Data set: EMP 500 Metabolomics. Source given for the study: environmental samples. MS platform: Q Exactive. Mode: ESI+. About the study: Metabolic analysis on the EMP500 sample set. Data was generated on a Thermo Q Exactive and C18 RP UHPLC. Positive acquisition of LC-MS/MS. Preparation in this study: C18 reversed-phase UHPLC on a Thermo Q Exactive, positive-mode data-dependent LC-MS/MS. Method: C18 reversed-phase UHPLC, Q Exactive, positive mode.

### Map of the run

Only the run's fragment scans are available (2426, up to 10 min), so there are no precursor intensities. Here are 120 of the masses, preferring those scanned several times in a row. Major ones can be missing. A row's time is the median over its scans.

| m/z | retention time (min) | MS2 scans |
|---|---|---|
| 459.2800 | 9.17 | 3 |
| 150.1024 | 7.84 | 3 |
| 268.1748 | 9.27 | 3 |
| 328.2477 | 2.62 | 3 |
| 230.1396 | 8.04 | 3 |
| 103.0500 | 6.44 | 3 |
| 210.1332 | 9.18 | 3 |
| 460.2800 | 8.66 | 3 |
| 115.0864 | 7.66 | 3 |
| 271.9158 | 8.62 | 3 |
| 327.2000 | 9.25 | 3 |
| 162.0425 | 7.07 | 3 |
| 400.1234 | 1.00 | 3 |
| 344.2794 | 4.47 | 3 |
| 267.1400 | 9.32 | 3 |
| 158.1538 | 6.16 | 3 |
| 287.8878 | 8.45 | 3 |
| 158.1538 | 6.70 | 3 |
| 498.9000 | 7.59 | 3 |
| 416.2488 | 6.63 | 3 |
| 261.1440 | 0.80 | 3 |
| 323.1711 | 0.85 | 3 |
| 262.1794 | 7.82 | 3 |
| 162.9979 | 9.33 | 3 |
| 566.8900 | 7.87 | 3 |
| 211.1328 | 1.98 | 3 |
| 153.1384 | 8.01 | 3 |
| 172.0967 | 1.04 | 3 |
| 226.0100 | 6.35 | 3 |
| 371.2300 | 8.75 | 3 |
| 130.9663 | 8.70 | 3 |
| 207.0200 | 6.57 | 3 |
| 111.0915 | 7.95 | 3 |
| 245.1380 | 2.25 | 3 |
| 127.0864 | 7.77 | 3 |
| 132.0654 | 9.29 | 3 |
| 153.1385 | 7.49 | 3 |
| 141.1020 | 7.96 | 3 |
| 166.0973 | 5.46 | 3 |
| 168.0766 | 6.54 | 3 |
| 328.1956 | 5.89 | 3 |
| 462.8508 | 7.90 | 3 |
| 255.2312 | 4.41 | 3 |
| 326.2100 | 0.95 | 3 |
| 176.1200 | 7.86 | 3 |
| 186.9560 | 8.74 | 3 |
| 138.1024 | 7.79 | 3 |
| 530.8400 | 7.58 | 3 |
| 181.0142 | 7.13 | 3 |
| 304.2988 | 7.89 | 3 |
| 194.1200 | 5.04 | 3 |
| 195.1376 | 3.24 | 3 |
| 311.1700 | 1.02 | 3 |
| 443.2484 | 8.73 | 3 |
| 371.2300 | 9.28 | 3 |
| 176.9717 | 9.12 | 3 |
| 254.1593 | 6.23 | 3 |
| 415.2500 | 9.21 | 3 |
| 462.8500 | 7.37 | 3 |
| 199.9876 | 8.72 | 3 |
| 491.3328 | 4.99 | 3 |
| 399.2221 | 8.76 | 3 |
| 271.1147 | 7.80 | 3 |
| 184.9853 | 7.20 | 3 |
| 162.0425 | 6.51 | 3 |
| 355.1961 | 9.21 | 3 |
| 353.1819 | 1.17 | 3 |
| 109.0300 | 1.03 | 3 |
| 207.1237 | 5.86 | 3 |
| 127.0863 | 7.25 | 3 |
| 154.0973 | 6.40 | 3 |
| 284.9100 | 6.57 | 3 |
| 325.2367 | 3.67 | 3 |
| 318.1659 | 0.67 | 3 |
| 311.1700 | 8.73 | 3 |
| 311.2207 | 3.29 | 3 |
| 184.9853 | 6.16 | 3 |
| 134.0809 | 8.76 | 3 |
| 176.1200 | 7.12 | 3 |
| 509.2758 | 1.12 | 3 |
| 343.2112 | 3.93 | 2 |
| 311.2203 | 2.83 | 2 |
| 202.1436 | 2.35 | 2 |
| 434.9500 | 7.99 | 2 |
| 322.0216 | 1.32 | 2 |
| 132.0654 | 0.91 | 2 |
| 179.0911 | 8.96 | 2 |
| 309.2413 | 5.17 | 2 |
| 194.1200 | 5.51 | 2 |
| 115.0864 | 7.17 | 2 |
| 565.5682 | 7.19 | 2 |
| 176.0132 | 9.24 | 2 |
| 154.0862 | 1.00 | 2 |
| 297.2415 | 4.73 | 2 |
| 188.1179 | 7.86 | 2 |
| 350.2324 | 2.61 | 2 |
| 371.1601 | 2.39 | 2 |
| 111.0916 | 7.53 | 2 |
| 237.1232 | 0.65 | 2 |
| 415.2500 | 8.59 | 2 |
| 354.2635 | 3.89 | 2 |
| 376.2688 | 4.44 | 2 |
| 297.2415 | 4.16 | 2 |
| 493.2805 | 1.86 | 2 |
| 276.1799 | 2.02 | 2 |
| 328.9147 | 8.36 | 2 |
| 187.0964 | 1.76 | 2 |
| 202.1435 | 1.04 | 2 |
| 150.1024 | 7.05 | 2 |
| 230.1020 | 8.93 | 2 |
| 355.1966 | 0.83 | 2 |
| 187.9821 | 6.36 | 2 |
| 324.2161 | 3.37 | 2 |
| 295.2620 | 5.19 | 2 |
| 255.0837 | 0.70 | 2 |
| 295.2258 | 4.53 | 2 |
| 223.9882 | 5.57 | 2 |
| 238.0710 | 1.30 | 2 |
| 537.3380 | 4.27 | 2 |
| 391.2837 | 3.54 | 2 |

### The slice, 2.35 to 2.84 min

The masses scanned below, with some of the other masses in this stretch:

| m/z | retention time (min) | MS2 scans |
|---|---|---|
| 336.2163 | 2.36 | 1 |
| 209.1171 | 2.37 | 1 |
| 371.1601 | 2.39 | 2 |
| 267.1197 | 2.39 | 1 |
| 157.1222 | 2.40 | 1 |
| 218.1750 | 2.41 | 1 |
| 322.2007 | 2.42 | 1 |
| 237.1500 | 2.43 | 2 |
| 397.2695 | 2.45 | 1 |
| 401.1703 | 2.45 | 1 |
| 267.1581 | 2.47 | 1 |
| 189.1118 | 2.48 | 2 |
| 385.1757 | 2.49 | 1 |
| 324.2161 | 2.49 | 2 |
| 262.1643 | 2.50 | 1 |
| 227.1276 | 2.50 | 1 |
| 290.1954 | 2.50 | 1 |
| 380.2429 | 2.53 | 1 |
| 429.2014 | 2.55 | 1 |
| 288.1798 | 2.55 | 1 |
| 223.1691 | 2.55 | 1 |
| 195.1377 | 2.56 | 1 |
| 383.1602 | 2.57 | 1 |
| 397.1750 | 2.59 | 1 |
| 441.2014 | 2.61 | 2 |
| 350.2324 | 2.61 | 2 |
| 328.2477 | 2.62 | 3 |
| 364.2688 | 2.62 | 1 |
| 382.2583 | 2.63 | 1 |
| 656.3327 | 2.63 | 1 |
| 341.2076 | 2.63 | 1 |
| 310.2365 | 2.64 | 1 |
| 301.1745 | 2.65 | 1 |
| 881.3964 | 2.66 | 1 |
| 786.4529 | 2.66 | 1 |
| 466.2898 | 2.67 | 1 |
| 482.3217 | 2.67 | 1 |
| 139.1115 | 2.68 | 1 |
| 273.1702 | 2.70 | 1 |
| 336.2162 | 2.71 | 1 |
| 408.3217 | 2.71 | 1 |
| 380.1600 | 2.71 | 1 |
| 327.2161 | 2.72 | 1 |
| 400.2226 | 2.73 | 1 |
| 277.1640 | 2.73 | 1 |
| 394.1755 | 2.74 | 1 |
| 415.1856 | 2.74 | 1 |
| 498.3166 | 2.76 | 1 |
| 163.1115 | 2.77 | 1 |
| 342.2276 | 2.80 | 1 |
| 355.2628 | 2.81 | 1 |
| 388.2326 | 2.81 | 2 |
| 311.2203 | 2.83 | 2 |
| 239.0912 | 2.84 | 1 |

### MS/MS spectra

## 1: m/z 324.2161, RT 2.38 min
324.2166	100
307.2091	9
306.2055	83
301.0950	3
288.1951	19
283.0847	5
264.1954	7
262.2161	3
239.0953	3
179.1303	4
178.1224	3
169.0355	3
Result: Ion C18H30NO4+, likely [M+H]+ of C18H29NO4; structure open. Confidence 0.97.
Peak assignments: 264.1954 C16H26NO2+ (C2H4O2 lost) | 288.1951 C18H26NO2+ (2 H2O lost) | 306.2055 C18H28NO3+ (H2O lost) | 324.2166 C18H30NO4+ (precursor)

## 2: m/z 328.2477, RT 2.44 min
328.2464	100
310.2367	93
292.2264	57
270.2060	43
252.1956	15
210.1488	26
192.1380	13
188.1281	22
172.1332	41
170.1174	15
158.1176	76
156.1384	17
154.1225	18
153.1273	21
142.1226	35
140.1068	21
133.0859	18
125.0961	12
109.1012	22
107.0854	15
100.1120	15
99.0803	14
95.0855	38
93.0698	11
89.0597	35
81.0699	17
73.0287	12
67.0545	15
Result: Ion C18H34NO4+, likely [M+H]+ of C18H33NO4; structure open. Confidence 0.70.
Peak assignments: 67.0545 C5H7+ | 73.0287 C3H5O2+ | 81.0699 C6H9+ | 93.0698 C7H9+ | 95.0855 C7H11+ | 99.0803 C6H11O+ | 100.1120 C6H14N+ | 107.0854 C8H11+ | 109.1012 C8H13+ | 125.0961 C8H13O+ | 140.1068 C8H14NO+ | 142.1226 C8H16NO+ | 153.1273 C10H17O+ | 154.1225 C9H16NO+ | 156.1384 C9H18NO+ | 158.1176 C8H16NO2+ | 170.1174 C9H16NO2+ | 172.1332 C9H18NO2+ | 188.1281 C9H18NO3+ | 210.1488 C12H20NO2+ | 252.1956 C15H26NO2+ (C3H8O2 lost) | 270.2060 C15H28NO3+ (C3H6O lost) | 292.2264 C18H30NO2+ (2 H2O lost) | 310.2367 C18H32NO3+ (H2O lost) | 328.2464 C18H34NO4+ (precursor)

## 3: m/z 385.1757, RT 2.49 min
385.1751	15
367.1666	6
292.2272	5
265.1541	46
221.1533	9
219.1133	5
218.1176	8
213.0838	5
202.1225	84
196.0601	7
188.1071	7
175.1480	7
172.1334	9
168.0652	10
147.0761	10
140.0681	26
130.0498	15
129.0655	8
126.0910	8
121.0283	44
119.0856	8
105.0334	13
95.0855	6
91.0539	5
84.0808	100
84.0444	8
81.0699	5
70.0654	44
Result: Ion formula probably C21H25N2O5+. Confidence 0.56.
Peak assignments: 70.0654 C4H8N+ | 81.0699 C6H9+ | 84.0444 C4H6NO+ | 84.0808 C5H10N+ | 91.0539 C7H7+ | 95.0855 C7H11+ | 105.0334 C7H5O+ | 119.0856 C9H11+ | 121.0283 C7H5O2+ | 126.0910 C7H12NO+ | 129.0655 C5H9N2O2+ | 130.0498 C5H8NO3+ | 147.0761 C5H11N2O3+ | 168.0652 C8H10NO3+ | 172.1334 C9H18NO2+ | 175.1480 C13H19+ | 188.1071 C12H14NO+ | 196.0601 C9H10NO4+ | 202.1225 C13H16NO+ | 218.1176 C13H16NO2+ | 219.1133 C12H15N2O2+ | 221.1533 C14H21O2+ | 265.1541 C14H21N2O3+ | 367.1666 C21H23N2O4+ (H2O lost) | 385.1751 C21H25N2O5+ (precursor)

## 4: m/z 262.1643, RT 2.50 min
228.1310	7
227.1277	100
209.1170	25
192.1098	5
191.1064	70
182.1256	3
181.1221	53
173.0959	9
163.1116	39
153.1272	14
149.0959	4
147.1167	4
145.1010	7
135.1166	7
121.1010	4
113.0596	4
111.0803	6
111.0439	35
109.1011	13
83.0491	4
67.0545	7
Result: Ion C12H24NO5+, likely [M+NH4]+ of C12H20O5; structure open. Confidence 0.99.
Peak assignments: 67.0545 C5H7+ | 83.0491 C5H7O+ | 109.1011 C8H13+ | 111.0439 C6H7O2+ | 111.0803 C7H11O+ | 121.1010 C9H13+ | 135.1166 C10H15+ | 145.1010 C11H13+ | 147.1167 C11H15+ | 149.0959 C10H13O+ | 153.1272 C10H17O+ | 163.1116 C11H15O+ | 173.0959 C12H13O+ | 181.1221 C11H17O2+ | 191.1064 C12H15O2+ | 209.1170 C12H17O3+ (2 H2O + NH3 lost) | 227.1277 C12H19O4+ (H2O + NH3 lost)

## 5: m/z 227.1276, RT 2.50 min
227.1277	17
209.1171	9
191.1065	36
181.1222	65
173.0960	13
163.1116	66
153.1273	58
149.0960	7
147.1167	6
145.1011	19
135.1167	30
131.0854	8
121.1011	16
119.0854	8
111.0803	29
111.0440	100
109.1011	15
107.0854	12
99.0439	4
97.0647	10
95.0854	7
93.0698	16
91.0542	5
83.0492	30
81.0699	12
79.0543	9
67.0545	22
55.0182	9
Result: Ion formula C12H19O4+; adduct and structure open. May be an in-source fragment. Confidence 1.00.
Peak assignments: 55.0182 C3H3O+ | 67.0545 C5H7+ | 79.0543 C6H7+ | 81.0699 C6H9+ | 83.0492 C5H7O+ | 91.0542 C7H7+ | 93.0698 C7H9+ | 95.0854 C7H11+ | 97.0647 C6H9O+ | 99.0439 C5H7O2+ | 107.0854 C8H11+ | 109.1011 C8H13+ | 111.0440 C6H7O2+ | 111.0803 C7H11O+ | 119.0854 C9H11+ | 121.1011 C9H13+ | 131.0854 C10H11+ | 135.1167 C10H15+ (C2H4O4 lost) | 145.1011 C11H13+ | 147.1167 C11H15+ (CH4O4 lost) | 149.0960 C10H13O+ (C2H6O3 lost) | 153.1273 C10H17O+ (C2H2O3 lost) | 163.1116 C11H15O+ (CH2O2 + H2O lost) | 173.0960 C12H13O+ (3 H2O lost) | 181.1222 C11H17O2+ (CH2O2 lost) | 191.1065 C12H15O2+ (2 H2O lost) | 209.1171 C12H17O3+ (H2O lost) | 227.1277 C12H19O4+ (precursor)

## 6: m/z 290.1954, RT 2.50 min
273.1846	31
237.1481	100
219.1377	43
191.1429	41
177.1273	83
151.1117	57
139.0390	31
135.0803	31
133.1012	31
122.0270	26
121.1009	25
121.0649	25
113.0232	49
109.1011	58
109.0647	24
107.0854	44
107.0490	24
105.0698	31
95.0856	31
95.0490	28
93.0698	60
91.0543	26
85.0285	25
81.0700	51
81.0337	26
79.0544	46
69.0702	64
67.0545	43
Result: Ion C14H28NO5+, likely [M+NH4]+ of C14H24O5; structure open. Confidence 0.98.
Peak assignments: 67.0545 C5H7+ | 69.0702 C5H9+ | 79.0544 C6H7+ | 81.0337 C5H5O+ | 81.0700 C6H9+ | 85.0285 C4H5O2+ | 91.0543 C7H7+ | 93.0698 C7H9+ | 95.0490 C6H7O+ | 95.0856 C7H11+ | 105.0698 C8H9+ | 107.0490 C7H7O+ | 107.0854 C8H11+ | 109.0647 C7H9O+ | 109.1011 C8H13+ | 113.0232 C5H5O3+ | 121.0649 C8H9O+ | 121.1009 C9H13+ | 133.1012 C10H13+ | 135.0803 C9H11O+ | 139.0390 C7H7O3+ | 151.1117 C10H15O+ | 177.1273 C12H17O+ | 191.1429 C13H19O+ | 219.1377 C14H19O2+ | 237.1481 C14H21O3+ (2 H2O + NH3 lost)

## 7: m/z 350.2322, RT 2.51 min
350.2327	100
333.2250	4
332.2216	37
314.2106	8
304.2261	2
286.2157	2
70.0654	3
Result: Appears at about the same time as scan 2, and the two masses fit one molecule, C18H33NO4, as [M+H]+ there and [M+Na]+ here. Without that clue: Ion C20H32NO4+, likely [M+H]+ of C20H31NO4; structure open. Confidence 0.93.
Peak assignments: 70.0654 C4H8N+ | 286.2157 C19H28NO+ (CH2O2 + H2O lost) | 304.2261 C19H30NO2+ (CH2O2 lost) | 314.2106 C20H28NO2+ (2 H2O lost) | 332.2216 C20H30NO3+ (H2O lost) | 350.2327 C20H32NO4+ (precursor)
Ranked candidates for C20H31NO4 [M+H]+: CC12CC3(CCC4C(C)(C(=O)O)CCCC4(C)C3CC1O)CC(=O)N2 0.10 | not listed 0.90

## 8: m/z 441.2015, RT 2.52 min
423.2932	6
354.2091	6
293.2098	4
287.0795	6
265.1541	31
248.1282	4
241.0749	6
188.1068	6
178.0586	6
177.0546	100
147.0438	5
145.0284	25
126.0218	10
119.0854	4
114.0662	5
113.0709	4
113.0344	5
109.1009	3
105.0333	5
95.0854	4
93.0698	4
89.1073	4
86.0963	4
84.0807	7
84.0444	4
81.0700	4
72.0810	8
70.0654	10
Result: Likely Diferuloyl putrescine, COc1cc(C=CC(=O)NCCCCNC(=O)C=Cc2ccc(O)c(OC)c2)ccc1O (C24H28N2O6, [M+H]+). Confidence 0.90. Likely class: Cinnamic acids and derivatives.
Peak assignments: 70.0654 C4H8N+ | 72.0810 C4H10N+ | 84.0807 C5H10N+ | 95.0854 C7H11+ | 105.0333 C7H5O+ | 113.0344 C4H5N2O2+ | 119.0854 C9H11+ | 145.0284 C9H5O2+ | 147.0438 C9H7O2+ coumaroyl acylium | 177.0546 C10H9O3+ feruloyl acylium | 188.1068 C12H14NO+ | 241.0749 C17H9N2+ | 265.1541 C14H21N2O3+ (*NCCCCNC(=O)C=Cc1ccc(O)c(OC)c1)
Ranked candidates for C24H28N2O6 [M+H]+: Diferuloyl putrescine, COc1cc(C=CC(=O)NCCCCNC(=O)C=Cc2ccc(O)c(OC)c2)ccc1O 0.90 | not listed 0.10

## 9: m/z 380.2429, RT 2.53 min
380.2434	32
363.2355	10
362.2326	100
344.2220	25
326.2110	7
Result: Ion formula C21H34NO5+; adduct and structure open. Confidence 0.99.
Peak assignments: 326.2110 C21H28NO2+ (3 H2O lost) | 344.2220 C21H30NO3+ (2 H2O lost) | 362.2326 C21H32NO4+ (H2O lost) | 380.2434 C21H34NO5+ (precursor)

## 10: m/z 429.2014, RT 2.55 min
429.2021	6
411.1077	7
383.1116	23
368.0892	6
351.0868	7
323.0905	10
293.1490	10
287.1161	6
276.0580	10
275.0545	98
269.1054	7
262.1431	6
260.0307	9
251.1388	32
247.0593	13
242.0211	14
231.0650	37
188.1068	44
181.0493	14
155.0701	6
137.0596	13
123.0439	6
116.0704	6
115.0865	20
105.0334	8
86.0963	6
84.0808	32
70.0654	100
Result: Ion formula probably C23H29N2O6+. This ion alone may not settle the call. Confidence 0.81.
Peak assignments: 70.0654 C4H8N+ | 84.0808 C5H10N+ | 86.0963 C5H12N+ | 105.0334 C7H5O+ | 115.0865 C5H11N2O+ | 116.0704 C5H10NO2+ | 123.0439 C7H7O2+ | 137.0596 C8H9O2+ | 155.0701 C8H11O3+ | 181.0493 C9H9O4+ | 188.1068 C12H14NO+ | 231.0650 C13H11O4+ | 247.0593 C13H11O5+ | 251.1388 C13H19N2O3+ | 262.1431 C15H20NO3+ | 275.0545 C14H11O6+ | 293.1490 C15H21N2O4+ | 429.2021 C23H29N2O6+ (precursor)

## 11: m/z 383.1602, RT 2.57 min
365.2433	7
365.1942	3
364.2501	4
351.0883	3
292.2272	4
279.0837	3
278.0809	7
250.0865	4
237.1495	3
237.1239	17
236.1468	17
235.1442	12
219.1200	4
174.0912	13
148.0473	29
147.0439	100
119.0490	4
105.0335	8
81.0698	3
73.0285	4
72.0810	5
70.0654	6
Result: Ion formula probably C21H23N2O5+. Confidence 0.55.
Peak assignments: 70.0654 C4H8N+ | 72.0810 C4H10N+ | 105.0335 C7H5O+ | 119.0490 C8H7O+ | 147.0439 C9H7O2+ | 174.0912 C11H12NO+ | 235.1442 C13H19N2O2+ | 237.1239 C12H17N2O3+ | 278.0809 C17H12NO3+

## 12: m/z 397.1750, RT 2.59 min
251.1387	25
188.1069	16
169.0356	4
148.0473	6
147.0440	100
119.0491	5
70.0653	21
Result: Ion C22H25N2O5+, likely [M+H]+ of C22H24N2O5; structure open. Confidence 0.88. Likely class: Cinnamic acids and derivatives.
Peak assignments: 70.0653 C4H8N+ | 119.0491 C8H7O+ | 147.0440 C9H7O2+ | 188.1069 C12H14NO+ | 251.1387 C13H19N2O3+
Ranked candidates for C22H24N2O5 [M+H]+: O=C(C=Cc1ccc(O)cc1)NCCC(O)CNC(=O)C=Cc1ccc(O)cc1 (in silico) 0.12 | not listed 0.88

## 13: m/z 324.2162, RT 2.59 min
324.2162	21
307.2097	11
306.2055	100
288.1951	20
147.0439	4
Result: Ion C18H30NO4+, likely [M+H]+ of C18H29NO4; structure open. Confidence 0.97.
Peak assignments: 288.1951 C18H26NO2+ (2 H2O lost) | 306.2055 C18H28NO3+ (H2O lost) | 324.2162 C18H30NO4+ (precursor)

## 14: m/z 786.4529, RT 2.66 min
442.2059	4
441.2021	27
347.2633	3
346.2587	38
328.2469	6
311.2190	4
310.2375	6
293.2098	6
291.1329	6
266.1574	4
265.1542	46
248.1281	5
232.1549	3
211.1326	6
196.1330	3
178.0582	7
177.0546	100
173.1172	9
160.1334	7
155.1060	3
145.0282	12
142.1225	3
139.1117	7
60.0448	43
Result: By mass alone: 160.1334 C8H18NO2+, 60.0448 C2H6NO+. No formula scored well. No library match.

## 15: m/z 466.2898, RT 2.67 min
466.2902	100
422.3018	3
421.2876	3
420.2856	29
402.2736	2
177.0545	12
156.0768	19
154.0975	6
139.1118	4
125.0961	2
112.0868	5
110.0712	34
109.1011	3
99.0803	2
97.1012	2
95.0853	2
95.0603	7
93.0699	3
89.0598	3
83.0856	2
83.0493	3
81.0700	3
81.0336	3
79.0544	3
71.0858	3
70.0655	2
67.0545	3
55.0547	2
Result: Ion formula probably C24H40N3O6+. Confidence 0.64.
Peak assignments: 55.0547 C4H7+ | 67.0545 C5H7+ | 70.0655 C4H8N+ | 71.0858 C5H11+ | 79.0544 C6H7+ | 81.0336 C5H5O+ | 81.0700 C6H9+ | 83.0493 C5H7O+ | 83.0856 C6H11+ | 93.0699 C7H9+ | 95.0603 C5H7N2+ | 95.0853 C7H11+ | 97.1012 C7H13+ | 99.0803 C6H11O+ | 109.1011 C8H13+ | 110.0712 C5H8N3+ | 112.0868 C5H10N3+ | 125.0961 C8H13O+ | 139.1118 C9H15O+ | 154.0975 C7H12N3O+ | 156.0768 C6H10N3O2+ | 177.0545 C10H9O3+ | 402.2736 C23H36N3O3+ (CH2O2 + H2O lost) | 420.2856 C23H38N3O4+ (CH2O2 lost) | 422.3018 C23H40N3O4+ (CO2 lost) | 466.2902 C24H40N3O6+ (precursor)

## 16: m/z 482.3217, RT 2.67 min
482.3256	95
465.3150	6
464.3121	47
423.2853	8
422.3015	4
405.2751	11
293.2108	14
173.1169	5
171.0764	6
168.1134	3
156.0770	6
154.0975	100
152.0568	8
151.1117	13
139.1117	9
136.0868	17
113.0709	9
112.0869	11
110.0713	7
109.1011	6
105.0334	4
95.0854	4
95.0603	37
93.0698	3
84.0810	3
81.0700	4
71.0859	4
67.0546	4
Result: Ion formula probably C25H44N3O6+. This ion alone may not settle the call. Confidence 0.55.
Peak assignments: 71.0859 C5H11+ | 95.0603 C5H7N2+ | 109.1011 C8H13+ | 110.0713 C5H8N3+ | 112.0869 C5H10N3+ | 113.0709 C5H9N2O+ | 136.0868 C7H10N3+ | 139.1117 C9H15O+ | 151.1117 C10H15O+ | 154.0975 C7H12N3O+ | 156.0770 C6H10N3O2+ | 171.0764 C7H11N2O3+ | 173.1169 C9H17O3+ | 293.2108 C18H29O3+ | 405.2751 C23H37N2O4+ (C2H7NO2 lost) | 423.2853 C23H39N2O5+ (C2H5NO lost) | 464.3121 C25H42N3O5+ (H2O lost) | 482.3256 C25H44N3O6+ (precursor)

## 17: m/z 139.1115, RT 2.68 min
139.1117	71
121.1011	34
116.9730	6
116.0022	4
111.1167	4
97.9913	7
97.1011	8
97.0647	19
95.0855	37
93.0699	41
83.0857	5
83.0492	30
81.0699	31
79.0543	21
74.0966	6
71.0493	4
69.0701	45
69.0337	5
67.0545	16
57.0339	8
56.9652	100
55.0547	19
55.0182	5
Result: Ion formula C9H15O+; adduct and structure open. Confidence 1.00.
Peak assignments: 55.0182 C3H3O+ (C6H12 lost) | 55.0547 C4H7+ (C5H8O lost) | 57.0339 C3H5O+ (C6H10 lost) | 67.0545 C5H7+ (C4H8O lost) | 69.0337 C4H5O+ (C5H10 lost) | 69.0701 C5H9+ (C4H6O lost) | 71.0493 C4H7O+ (C5H8 lost) | 79.0543 C6H7+ (C3H8O lost) | 81.0699 C6H9+ (C3H6O lost) | 83.0492 C5H7O+ (C4H8 lost) | 83.0857 C6H11+ (C3H4O lost) | 93.0699 C7H9+ (C2H6O lost) | 95.0855 C7H11+ (C2H4O lost) | 97.0647 C6H9O+ (C3H6 lost) | 97.1011 C7H13+ (C2H2O lost) | 111.1167 C8H15+ (CO lost) | 121.1011 C9H13+ (H2O lost) | 139.1117 C9H15O+ (precursor)
Ranked candidates: Trans,cis-2,6-Nonadienal, CCC=CCCC=CC=O as [M+H]+ 0.10 | 4-Hydroxynonenal, CCCCCC(O)C=CC=O as [M+H-H2O]+ 0.05 | 2-prop-2-enylcyclohexan-1-one, C=CCC1CCCCC1=O as [M+H]+ 0.03 | not listed 0.82

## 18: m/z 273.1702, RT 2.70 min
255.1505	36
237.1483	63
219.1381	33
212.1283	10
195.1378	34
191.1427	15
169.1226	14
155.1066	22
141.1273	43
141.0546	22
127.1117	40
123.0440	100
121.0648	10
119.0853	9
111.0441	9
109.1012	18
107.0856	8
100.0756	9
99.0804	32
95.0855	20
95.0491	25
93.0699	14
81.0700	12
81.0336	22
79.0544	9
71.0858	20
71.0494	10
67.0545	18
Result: Ion C14H25O5+, likely [M+H]+ of C14H24O5; structure open. Confidence 0.75.
Peak assignments: 67.0545 C5H7+ | 71.0494 C4H7O+ | 71.0858 C5H11+ | 79.0544 C6H7+ | 81.0336 C5H5O+ | 81.0700 C6H9+ | 93.0699 C7H9+ | 95.0491 C6H7O+ | 95.0855 C7H11+ | 99.0804 C6H11O+ | 107.0856 C8H11+ | 109.1012 C8H13+ | 111.0441 C6H7O2+ | 119.0853 C9H11+ | 121.0648 C8H9O+ | 123.0440 C7H7O2+ | 127.1117 C8H15O+ | 141.0546 C7H9O3+ | 141.1273 C9H17O+ | 155.1066 C9H15O2+ | 169.1226 C10H17O2+ | 191.1427 C13H19O+ | 195.1378 C12H19O2+ (C2H6O3 lost) | 219.1381 C14H19O2+ (3 H2O lost) | 237.1483 C14H21O3+ (2 H2O lost)

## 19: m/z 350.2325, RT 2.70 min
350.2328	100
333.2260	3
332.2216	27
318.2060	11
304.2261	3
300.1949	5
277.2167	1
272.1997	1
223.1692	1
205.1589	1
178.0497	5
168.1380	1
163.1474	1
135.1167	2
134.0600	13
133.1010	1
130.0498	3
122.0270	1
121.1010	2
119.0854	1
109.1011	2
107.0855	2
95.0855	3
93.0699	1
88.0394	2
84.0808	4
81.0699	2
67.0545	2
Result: This mass peaks at the same time as that of scan 2, and together they fit one molecule, C18H33NO4, as [M+H]+ there and [M+Na]+ here. Without that clue: Ion formula C20H32NO4+; adduct and structure open. Confidence 0.99.
Peak assignments: 67.0545 C5H7+ | 81.0699 C6H9+ | 84.0808 C5H10N+ | 88.0394 C3H6NO2+ | 93.0699 C7H9+ | 95.0855 C7H11+ | 107.0855 C8H11+ | 109.1011 C8H13+ | 119.0854 C9H11+ | 121.1010 C9H13+ | 130.0498 C5H8NO3+ | 133.1010 C10H13+ | 134.0600 C8H8NO+ | 135.1167 C10H15+ | 163.1474 C12H19+ | 168.1380 C10H18NO+ | 178.0497 C9H8NO3+ | 205.1589 C14H21O+ | 223.1692 C14H23O2+ | 272.1997 C18H26NO+ (C2H6O3 lost) | 277.2167 C18H29O2+ (C2H3NO2 lost) | 300.1949 C19H26NO2+ | 304.2261 C19H30NO2+ (CH2O2 lost) | 318.2060 C19H28NO3+ (CH4O lost) | 332.2216 C20H30NO3+ (H2O lost) | 350.2328 C20H32NO4+ (precursor)

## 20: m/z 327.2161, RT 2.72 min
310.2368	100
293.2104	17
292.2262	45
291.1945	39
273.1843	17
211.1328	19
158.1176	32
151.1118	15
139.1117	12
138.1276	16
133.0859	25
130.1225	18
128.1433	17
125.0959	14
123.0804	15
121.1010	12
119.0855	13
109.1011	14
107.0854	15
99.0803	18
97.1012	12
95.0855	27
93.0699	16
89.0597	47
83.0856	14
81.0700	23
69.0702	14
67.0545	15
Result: Ion C18H31O5+, likely [M+H]+ of C18H30O5; structure open. A better scan would help confirm this. Confidence 0.71.
Peak assignments: 67.0545 C5H7+ | 69.0702 C5H9+ | 81.0700 C6H9+ | 83.0856 C6H11+ | 93.0699 C7H9+ | 95.0855 C7H11+ | 97.1012 C7H13+ | 99.0803 C6H11O+ | 107.0854 C8H11+ | 109.1011 C8H13+ | 119.0855 C9H11+ | 121.1010 C9H13+ | 123.0804 C8H11O+ | 125.0959 C8H13O+ | 139.1117 C9H15O+ | 151.1118 C10H15O+ | 211.1328 C12H19O3+ | 273.1843 C18H25O2+ (3 H2O lost) | 291.1945 C18H27O3+ (2 H2O lost)

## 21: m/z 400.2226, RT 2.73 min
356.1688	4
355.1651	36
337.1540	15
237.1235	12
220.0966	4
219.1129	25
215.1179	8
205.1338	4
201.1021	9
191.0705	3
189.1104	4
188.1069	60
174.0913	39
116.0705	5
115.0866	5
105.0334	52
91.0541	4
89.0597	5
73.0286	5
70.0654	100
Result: Ion C22H30N3O4+, likely [M+H]+ of C22H29N3O4; structure open. Confidence 0.80.
Peak assignments: 70.0654 C4H8N+ | 73.0286 C3H5O2+ | 105.0334 C7H5O+ | 115.0866 C5H11N2O+ | 116.0705 C5H10NO2+ | 174.0913 C11H12NO+ | 188.1069 C12H14NO+ | 201.1021 C12H13N2O+ | 205.1338 C12H17N2O+ | 215.1179 C13H15N2O+ | 219.1129 C12H15N2O2+ | 237.1235 C12H17N2O3+ | 337.1540 C20H21N2O3+ | 355.1651 C20H23N2O4+ (C2H7N lost)

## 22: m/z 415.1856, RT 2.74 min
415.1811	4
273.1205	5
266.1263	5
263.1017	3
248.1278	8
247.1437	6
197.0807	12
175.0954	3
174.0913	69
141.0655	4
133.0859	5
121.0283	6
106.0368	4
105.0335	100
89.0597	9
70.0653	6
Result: Ion formula probably C22H27N2O6+. Confidence 0.55.
Peak assignments: 70.0653 C4H8N+ | 105.0335 C7H5O+ | 121.0283 C7H5O2+ | 141.0655 C6H9N2O2+ | 174.0913 C11H12NO+ | 197.0807 C10H13O4+ | 247.1437 C14H19N2O2+ | 248.1278 C14H18NO3+

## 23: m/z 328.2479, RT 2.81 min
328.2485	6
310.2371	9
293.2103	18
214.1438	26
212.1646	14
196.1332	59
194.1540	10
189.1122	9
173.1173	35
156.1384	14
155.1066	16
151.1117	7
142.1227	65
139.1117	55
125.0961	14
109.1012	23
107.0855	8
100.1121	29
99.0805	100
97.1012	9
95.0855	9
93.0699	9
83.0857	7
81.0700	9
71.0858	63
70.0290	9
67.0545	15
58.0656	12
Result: Ion formula C18H34NO4+; adduct and structure open. Confidence 0.99.
Peak assignments: 58.0656 C3H8N+ | 67.0545 C5H7+ | 70.0290 C3H4NO+ | 71.0858 C5H11+ | 81.0700 C6H9+ | 83.0857 C6H11+ | 93.0699 C7H9+ | 95.0855 C7H11+ | 97.1012 C7H13+ | 99.0805 C6H11O+ | 100.1121 C6H14N+ | 107.0855 C8H11+ | 109.1012 C8H13+ | 125.0961 C8H13O+ | 139.1117 C9H15O+ | 142.1227 C8H16NO+ | 151.1117 C10H15O+ | 155.1066 C9H15O2+ | 156.1384 C9H18NO+ | 173.1173 C9H17O3+ | 189.1122 C9H17O4+ | 194.1540 C12H20NO+ | 196.1332 C11H18NO2+ | 212.1646 C12H22NO2+ | 214.1438 C11H20NO3+ | 293.2103 C18H29O3+ (H2O + NH3 lost) | 310.2371 C18H32NO3+ (H2O lost) | 328.2485 C18H34NO4+ (precursor)

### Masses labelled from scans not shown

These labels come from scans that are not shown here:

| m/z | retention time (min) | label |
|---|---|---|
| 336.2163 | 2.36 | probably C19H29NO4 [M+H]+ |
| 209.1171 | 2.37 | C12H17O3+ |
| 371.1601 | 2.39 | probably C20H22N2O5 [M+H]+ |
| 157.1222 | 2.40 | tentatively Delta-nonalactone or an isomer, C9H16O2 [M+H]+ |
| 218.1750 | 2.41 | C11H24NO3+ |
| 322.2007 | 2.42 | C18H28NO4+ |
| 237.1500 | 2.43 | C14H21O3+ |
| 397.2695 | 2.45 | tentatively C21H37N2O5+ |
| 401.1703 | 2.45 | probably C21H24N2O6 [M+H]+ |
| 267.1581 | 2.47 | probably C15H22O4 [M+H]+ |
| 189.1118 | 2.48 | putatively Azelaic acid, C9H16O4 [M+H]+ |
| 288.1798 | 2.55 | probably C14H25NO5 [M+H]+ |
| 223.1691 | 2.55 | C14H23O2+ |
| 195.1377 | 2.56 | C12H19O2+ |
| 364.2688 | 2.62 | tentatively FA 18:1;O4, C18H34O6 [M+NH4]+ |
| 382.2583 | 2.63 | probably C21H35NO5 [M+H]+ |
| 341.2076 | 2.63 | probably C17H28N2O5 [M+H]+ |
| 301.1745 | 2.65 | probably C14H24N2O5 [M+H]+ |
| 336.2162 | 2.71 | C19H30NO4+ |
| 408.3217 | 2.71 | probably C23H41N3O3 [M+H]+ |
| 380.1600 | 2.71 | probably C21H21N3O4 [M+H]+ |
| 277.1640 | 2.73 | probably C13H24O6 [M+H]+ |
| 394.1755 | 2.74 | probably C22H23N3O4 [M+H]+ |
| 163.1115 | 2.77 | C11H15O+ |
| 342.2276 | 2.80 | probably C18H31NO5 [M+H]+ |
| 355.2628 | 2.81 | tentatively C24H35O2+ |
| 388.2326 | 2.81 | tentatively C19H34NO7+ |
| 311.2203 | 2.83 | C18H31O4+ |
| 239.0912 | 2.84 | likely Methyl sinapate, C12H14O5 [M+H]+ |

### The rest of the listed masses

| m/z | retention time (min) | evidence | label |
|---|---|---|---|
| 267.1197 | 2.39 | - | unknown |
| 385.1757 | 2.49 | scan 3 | tentatively C21H25N2O5+ |
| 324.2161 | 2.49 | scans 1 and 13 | probably C18H29NO4 [M+H]+ |
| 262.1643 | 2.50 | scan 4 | probably C12H20O5 [M+NH4]+ |
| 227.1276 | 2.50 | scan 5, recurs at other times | C12H19O4+ (perhaps background, or a peak's tail) |
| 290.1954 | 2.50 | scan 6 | probably C14H24O5 [M+NH4]+ |
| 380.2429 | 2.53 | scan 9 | C21H34NO5+ |
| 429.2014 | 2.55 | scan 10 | tentatively C23H29N2O6+ |
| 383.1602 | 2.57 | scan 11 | tentatively C21H23N2O5+ |
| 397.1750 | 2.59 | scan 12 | probably C22H24N2O5 [M+H]+ |
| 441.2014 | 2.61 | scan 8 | likely Diferuloyl putrescine, C24H28N2O6 [M+H]+ |
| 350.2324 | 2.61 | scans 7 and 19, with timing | probably C20H31NO4 [M+H]+, though it may just be [M+Na]+ of the molecule that gives 328.2477 (C18H33NO4) |
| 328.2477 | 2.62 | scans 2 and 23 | probably C18H33NO4 [M+H]+ |
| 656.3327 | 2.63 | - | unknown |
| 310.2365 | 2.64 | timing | probably [M+H-H2O]+ of the molecule that gives 328.2477 (C18H33NO4) |
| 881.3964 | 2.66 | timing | probably [2M+H]+ of the molecule that gives 441.2014 (likely Diferuloyl putrescine) |
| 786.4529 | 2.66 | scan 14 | unknown |
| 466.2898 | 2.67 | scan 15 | tentatively C24H40N3O6+ |
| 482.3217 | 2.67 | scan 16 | tentatively C25H44N3O6+ |
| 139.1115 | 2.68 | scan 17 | C9H15O+ |
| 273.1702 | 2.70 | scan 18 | probably C14H24O5 [M+H]+ |
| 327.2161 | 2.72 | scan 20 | probably C18H30O5 [M+H]+ |
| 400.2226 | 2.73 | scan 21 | probably C22H29N3O4 [M+H]+ |
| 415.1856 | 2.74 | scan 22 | tentatively C22H27N2O6+ |
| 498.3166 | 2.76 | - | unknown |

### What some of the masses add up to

- At 2.61 min, 2 masses probably come from one molecule, likely Diferuloyl putrescine (C24H28N2O6): 441.2014 [M+H]+ and 881.3964 [2M+H]+.
- At 2.62 min, 2 masses probably come from one molecule, C18H33NO4: 328.2477 [M+H]+ and 310.2365 [M+H-H2O]+.